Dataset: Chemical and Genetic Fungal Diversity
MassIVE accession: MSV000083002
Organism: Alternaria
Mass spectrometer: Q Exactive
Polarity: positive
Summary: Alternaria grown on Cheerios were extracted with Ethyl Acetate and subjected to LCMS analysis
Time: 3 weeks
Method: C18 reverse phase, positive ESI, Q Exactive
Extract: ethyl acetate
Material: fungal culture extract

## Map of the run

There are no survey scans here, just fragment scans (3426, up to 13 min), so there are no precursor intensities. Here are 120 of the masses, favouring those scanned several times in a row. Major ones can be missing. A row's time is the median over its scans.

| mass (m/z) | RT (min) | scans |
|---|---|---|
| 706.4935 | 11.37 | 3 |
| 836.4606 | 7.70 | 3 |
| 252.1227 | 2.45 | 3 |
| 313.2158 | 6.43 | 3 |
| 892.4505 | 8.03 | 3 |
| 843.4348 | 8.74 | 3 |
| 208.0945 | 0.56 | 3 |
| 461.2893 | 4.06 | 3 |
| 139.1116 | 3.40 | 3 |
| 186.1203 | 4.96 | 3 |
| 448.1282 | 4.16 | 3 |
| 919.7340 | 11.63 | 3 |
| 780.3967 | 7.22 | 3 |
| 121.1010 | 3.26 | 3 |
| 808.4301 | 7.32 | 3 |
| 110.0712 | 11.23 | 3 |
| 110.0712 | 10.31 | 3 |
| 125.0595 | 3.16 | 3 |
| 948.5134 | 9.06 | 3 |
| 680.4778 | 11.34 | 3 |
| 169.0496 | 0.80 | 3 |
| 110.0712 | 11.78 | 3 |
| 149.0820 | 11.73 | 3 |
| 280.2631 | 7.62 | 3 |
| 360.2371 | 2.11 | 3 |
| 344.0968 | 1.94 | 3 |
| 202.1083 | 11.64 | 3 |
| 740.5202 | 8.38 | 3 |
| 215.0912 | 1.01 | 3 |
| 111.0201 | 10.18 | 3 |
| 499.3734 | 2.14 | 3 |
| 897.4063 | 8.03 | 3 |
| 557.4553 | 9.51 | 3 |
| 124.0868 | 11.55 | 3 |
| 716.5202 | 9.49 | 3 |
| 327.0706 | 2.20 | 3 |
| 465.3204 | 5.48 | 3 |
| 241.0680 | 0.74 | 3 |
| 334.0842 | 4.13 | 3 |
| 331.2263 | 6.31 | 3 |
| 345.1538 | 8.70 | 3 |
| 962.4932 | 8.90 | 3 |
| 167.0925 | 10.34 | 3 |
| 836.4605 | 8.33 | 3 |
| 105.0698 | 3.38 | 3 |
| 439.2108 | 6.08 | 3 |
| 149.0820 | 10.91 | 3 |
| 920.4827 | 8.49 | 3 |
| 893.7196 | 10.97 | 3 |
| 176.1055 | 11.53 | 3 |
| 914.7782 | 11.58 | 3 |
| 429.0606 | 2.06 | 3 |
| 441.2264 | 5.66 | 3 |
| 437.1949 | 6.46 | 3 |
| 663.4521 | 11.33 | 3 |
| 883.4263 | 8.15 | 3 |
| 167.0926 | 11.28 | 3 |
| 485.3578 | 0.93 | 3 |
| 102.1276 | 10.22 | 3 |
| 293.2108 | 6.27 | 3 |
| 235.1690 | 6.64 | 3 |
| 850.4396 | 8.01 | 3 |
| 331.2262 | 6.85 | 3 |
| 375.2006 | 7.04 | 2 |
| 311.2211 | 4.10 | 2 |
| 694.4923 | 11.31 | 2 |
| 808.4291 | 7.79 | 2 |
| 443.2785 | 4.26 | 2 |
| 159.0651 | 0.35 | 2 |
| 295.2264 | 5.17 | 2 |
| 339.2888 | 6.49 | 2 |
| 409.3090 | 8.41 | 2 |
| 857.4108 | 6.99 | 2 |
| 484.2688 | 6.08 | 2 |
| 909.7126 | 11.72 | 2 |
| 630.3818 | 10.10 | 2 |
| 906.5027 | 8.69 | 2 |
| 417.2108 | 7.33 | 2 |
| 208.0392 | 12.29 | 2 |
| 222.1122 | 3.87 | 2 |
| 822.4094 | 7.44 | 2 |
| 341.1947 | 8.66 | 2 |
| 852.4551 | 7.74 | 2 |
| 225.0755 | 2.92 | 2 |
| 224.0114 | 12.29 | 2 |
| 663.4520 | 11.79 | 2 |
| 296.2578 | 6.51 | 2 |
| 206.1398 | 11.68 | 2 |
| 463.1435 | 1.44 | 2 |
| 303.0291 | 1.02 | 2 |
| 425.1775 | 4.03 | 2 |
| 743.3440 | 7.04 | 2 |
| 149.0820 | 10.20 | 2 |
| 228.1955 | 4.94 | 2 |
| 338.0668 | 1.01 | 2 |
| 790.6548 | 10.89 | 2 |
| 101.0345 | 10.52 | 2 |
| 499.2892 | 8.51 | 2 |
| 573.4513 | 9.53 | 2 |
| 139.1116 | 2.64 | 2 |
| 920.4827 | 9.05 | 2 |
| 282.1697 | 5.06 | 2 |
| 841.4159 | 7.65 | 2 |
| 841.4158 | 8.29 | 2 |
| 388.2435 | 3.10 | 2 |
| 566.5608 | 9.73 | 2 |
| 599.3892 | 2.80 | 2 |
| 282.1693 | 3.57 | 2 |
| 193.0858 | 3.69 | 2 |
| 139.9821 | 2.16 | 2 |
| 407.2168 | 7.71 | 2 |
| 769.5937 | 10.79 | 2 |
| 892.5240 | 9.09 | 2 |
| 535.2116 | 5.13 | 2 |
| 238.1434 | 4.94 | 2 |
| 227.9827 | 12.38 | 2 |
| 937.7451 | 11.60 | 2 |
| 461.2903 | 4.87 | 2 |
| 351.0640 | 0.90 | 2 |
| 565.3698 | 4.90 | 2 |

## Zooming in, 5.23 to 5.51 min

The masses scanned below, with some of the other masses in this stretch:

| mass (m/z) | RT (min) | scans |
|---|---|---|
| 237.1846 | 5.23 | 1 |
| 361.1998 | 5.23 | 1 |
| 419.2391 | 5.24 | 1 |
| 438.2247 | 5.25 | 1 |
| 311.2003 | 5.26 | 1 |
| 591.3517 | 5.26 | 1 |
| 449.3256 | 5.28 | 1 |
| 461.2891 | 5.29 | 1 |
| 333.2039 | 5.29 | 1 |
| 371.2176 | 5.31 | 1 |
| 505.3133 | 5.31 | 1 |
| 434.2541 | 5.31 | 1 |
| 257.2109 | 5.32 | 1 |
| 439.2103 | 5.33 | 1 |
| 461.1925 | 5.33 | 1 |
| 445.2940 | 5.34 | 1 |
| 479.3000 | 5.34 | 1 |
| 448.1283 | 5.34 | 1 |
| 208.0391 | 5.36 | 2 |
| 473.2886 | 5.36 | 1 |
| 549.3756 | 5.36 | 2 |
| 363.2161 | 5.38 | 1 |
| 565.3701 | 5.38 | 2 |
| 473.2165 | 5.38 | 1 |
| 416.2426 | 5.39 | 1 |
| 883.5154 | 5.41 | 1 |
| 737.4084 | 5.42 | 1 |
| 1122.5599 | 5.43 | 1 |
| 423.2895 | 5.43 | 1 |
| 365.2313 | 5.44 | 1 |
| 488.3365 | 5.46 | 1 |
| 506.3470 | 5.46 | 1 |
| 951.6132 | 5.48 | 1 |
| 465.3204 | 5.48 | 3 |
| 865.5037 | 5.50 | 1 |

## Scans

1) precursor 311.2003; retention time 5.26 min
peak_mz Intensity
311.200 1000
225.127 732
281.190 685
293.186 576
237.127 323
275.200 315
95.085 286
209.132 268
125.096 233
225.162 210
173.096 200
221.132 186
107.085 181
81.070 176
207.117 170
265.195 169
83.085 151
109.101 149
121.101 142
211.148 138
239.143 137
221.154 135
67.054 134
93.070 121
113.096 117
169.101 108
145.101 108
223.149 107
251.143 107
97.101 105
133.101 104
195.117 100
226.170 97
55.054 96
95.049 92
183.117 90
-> Ion formula C21H27O2+; adduct and structure open. Estimated probability 0.97.

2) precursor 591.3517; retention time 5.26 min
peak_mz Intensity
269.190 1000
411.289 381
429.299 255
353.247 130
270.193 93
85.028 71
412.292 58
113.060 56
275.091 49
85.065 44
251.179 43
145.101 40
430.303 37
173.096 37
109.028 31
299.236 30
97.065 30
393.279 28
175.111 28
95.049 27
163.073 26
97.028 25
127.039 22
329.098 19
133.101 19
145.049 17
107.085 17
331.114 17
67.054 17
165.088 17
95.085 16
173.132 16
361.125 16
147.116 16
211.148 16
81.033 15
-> C33H51O9+; most likely C33H50O9 as [M+H]+. No structure assigned. Estimated probability 0.97. Likely class: Steroids and steroid derivatives.

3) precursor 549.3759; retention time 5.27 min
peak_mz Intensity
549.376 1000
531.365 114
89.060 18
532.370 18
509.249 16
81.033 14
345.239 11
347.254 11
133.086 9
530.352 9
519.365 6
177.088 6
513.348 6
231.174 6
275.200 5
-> C30H54NaO7+; most likely C30H54O7 as [M+Na]+. No structure assigned. Estimated probability 0.92.
Possible structures for C30H54O7 [M+Na]+ (probability):
- CC(=CCCC=C(C)CC(O)C(O)C1(C)CCC(C(C)(C)O)O1)CCC(O)C1(C)CCC(C(C)(C)O)O1 (in silico): 4%
- CC(C)C(CCC(C)C1CC(O)C2C1(C)CCC1C2(O)CC(O)C2(O)CC(O)CCC12C)C(O)C(C)O: 4%
- CC(=CCCC(C)(O)C(O)CCC(C)=CCCC=C(C)CC(O)C(O)C(C)(O)CCC=C(C)CO)CO (in silico): 3%
- something else: 89%

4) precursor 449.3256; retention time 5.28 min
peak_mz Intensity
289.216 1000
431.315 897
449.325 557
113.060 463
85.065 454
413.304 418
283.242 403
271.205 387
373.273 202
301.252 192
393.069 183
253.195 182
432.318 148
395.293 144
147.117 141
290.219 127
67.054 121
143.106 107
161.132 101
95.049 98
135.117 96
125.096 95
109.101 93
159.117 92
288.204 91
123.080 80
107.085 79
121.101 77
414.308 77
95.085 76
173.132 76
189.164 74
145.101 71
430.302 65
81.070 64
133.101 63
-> Ion formula C27H45O5+; adduct and structure open. Estimated probability 1.00. Likely class: Steroids and steroid derivatives.

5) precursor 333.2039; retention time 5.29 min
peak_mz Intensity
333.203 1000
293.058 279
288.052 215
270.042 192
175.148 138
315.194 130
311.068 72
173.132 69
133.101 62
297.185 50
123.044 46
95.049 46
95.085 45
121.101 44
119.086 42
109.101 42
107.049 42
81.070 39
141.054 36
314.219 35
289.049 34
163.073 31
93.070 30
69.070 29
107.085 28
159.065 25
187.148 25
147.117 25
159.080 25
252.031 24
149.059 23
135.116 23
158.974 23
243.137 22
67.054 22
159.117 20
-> Precursor loses H2O to 315.194. By mass alone: 173.132 C13H17+, 133.101 C10H13+, 123.044 C7H7O2+, 95.085 C7H11+, 95.049 C6H7O+. Formula: undetermined. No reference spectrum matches.

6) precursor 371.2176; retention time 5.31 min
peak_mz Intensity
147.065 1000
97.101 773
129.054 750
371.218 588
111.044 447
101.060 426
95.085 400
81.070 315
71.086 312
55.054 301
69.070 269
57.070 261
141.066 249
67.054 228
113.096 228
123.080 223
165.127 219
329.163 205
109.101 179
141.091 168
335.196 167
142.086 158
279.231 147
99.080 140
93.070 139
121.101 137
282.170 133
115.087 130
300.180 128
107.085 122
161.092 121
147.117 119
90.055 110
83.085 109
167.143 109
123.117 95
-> Precursor loses 2 H2O to 335.196. Tentative composition C21H32NaO4+. This scan alone may not settle the call. Estimated probability 0.70.

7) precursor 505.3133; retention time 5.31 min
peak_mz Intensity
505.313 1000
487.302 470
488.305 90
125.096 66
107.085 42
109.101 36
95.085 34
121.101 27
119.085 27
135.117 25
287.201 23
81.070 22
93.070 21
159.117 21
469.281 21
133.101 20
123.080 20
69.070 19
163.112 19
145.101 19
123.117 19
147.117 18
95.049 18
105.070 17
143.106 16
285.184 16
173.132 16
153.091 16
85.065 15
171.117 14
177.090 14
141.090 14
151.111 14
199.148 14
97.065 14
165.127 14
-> C27H46NaO7+; most likely C27H46O7 as [M+Na]+. No structure assigned. Estimated probability 0.96. Likely class: Steroids and steroid derivatives.

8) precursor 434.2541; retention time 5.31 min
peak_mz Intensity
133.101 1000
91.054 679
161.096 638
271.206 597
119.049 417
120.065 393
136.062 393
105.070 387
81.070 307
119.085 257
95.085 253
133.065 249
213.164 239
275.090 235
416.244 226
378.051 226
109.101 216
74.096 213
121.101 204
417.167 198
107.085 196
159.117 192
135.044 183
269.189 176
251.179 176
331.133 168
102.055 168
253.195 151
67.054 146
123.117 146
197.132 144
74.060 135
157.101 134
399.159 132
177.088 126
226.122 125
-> Precursor loses H2O to 416.244. C24H36NO6+; most likely C24H35NO6 as [M+H]+. No structure assigned. This scan alone may not settle the call. Estimated probability 0.70.

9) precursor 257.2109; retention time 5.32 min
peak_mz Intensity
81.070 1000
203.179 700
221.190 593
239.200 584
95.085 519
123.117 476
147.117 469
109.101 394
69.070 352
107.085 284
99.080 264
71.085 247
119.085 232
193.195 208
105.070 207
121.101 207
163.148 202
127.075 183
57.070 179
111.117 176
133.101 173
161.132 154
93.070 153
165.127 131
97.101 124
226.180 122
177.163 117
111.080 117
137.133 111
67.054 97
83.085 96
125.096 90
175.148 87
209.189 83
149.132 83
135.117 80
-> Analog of 16-hydroxypalmitic acid (O=C(O)CCCCCCCCCCCCCCCO); mass difference -16.0313, -CH4. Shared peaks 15, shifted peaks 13. Ion C15H29O3+, neutral C15H28O3. Treat the relationship as a lead only.

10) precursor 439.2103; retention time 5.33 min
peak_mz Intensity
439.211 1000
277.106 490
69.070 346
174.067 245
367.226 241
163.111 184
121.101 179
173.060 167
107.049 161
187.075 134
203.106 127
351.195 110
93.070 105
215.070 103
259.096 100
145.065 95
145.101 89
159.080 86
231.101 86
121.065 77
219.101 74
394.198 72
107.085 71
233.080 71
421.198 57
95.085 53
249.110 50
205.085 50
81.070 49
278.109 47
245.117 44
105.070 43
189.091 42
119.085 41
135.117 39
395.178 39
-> Ion formula C26H31O6+; adduct and structure open. Estimated probability 0.97.

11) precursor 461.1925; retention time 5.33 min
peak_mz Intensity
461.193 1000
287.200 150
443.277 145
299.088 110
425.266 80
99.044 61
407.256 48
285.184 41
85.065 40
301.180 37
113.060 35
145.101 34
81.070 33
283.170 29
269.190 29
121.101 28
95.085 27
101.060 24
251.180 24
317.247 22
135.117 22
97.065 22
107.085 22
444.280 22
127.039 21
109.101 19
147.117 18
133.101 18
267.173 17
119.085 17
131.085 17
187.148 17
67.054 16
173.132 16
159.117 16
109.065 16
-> C26H30NaO6+; most likely C26H30O6 as [M+Na]+. No structure assigned. Another ion of the same compound would help confirm this. Estimated probability 0.85.

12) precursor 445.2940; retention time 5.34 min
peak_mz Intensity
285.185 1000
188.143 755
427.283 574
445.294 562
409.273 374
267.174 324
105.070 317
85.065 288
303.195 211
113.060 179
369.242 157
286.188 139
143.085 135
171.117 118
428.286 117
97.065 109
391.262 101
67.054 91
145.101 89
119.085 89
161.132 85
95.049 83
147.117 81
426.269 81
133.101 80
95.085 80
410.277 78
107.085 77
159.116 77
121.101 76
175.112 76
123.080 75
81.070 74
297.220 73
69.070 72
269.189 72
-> Precursor loses H2O to 427.283, 2 H2O to 409.273, 3 H2O to 391.262. C27H41O5+; most likely C27H40O5 as [M+H]+. No structure assigned. Estimated probability 0.81.

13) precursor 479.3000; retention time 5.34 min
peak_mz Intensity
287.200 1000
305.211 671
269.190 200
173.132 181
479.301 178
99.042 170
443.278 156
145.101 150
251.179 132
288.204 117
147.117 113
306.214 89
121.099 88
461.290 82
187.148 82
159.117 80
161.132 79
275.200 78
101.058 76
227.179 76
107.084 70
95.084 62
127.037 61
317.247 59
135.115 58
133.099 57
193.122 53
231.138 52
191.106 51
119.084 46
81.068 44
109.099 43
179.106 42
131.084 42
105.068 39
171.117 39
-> C27H43O7+; most likely C27H42O7 as [M+H]+. No structure assigned. Estimated probability 0.97. Likely class: Steroids and steroid derivatives.

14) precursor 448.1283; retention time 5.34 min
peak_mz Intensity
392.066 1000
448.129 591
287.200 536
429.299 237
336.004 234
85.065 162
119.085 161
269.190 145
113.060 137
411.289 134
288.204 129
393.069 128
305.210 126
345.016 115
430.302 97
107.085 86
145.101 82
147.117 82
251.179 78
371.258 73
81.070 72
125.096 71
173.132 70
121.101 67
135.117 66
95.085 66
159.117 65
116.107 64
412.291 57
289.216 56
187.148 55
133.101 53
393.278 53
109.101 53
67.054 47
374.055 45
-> Precursor loses C4H8 to 392.066. By mass alone: 145.101 C11H13+, 119.085 C9H11+, 113.060 C6H9O2+, 107.085 C8H11+, 85.065 C5H9O+. Formula: undetermined. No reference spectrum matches.

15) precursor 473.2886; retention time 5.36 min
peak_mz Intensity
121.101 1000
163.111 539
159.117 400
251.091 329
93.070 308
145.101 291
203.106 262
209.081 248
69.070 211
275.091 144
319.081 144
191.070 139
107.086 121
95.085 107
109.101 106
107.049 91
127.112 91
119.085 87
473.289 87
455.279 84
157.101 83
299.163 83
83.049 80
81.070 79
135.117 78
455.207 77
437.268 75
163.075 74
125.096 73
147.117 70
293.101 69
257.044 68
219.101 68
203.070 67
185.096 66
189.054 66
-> Tentative composition C28H41O6+. This scan alone may not settle the call. Estimated probability 0.89.

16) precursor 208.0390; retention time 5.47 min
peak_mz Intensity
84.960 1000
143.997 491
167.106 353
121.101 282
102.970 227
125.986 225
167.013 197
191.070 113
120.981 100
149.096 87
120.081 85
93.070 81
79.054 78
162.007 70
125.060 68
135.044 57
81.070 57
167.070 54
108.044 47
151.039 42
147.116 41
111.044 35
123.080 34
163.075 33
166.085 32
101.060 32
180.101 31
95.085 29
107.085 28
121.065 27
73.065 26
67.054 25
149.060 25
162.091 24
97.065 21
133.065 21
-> Reads as calcium adduct ion (CaC7H10N3O2+). This scan alone may not settle the call. Estimated probability 0.79.

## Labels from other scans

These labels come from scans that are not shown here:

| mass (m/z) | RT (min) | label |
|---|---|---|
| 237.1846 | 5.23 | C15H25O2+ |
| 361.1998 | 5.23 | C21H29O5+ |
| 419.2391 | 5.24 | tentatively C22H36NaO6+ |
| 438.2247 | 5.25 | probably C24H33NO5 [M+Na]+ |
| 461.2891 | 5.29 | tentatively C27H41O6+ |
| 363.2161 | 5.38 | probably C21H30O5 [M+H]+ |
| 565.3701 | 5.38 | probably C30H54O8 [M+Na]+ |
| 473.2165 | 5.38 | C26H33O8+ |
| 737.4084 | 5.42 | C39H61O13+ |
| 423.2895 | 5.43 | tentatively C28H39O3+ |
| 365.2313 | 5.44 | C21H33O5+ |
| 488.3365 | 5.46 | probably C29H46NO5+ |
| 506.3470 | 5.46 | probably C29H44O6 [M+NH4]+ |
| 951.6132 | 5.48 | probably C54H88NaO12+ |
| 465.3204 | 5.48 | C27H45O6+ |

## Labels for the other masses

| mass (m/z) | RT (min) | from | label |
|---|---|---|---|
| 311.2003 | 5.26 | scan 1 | C21H27O2+ |
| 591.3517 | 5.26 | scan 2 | probably C33H50O9 [M+H]+ |
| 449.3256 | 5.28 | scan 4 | C27H45O5+ |
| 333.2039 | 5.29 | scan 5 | no label |
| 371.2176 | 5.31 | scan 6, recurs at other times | tentatively C21H32NaO4+ (perhaps background, or a peak's tail) |
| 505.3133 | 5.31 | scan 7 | probably C27H46O7 [M+Na]+ |
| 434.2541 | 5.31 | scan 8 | probably C24H35NO6 [M+H]+ |
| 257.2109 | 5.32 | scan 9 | C15H29O3+ |
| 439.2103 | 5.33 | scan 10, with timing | probably [M+H]+ of the molecule that gives 461.1925 (C26H30O6) |
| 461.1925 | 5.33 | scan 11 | probably C26H30O6 [M+Na]+ |
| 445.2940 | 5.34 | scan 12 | probably C27H40O5 [M+H]+ |
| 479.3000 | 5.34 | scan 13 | probably C27H42O7 [M+H]+ |
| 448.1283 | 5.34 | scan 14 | no label |
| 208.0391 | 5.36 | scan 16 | probably a calcium adduct ion |
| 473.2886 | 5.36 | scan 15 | tentatively C28H41O6+ |
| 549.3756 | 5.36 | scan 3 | probably C30H54O7 [M+Na]+ |
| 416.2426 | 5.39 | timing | probably [M+H-H2O]+ of the molecule that gives 434.2541 (C24H35NO6) |
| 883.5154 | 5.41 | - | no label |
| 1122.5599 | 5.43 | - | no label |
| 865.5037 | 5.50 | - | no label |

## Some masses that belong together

- At 5.31 min, 2 masses probably come from one molecule, C24H35NO6: 434.2541 [M+H]+ and 416.2426 [M+H-H2O]+.
- At 5.33 min, 2 masses probably come from one molecule, C26H30O6: 461.1925 [M+Na]+ and 439.2103 [M+H]+.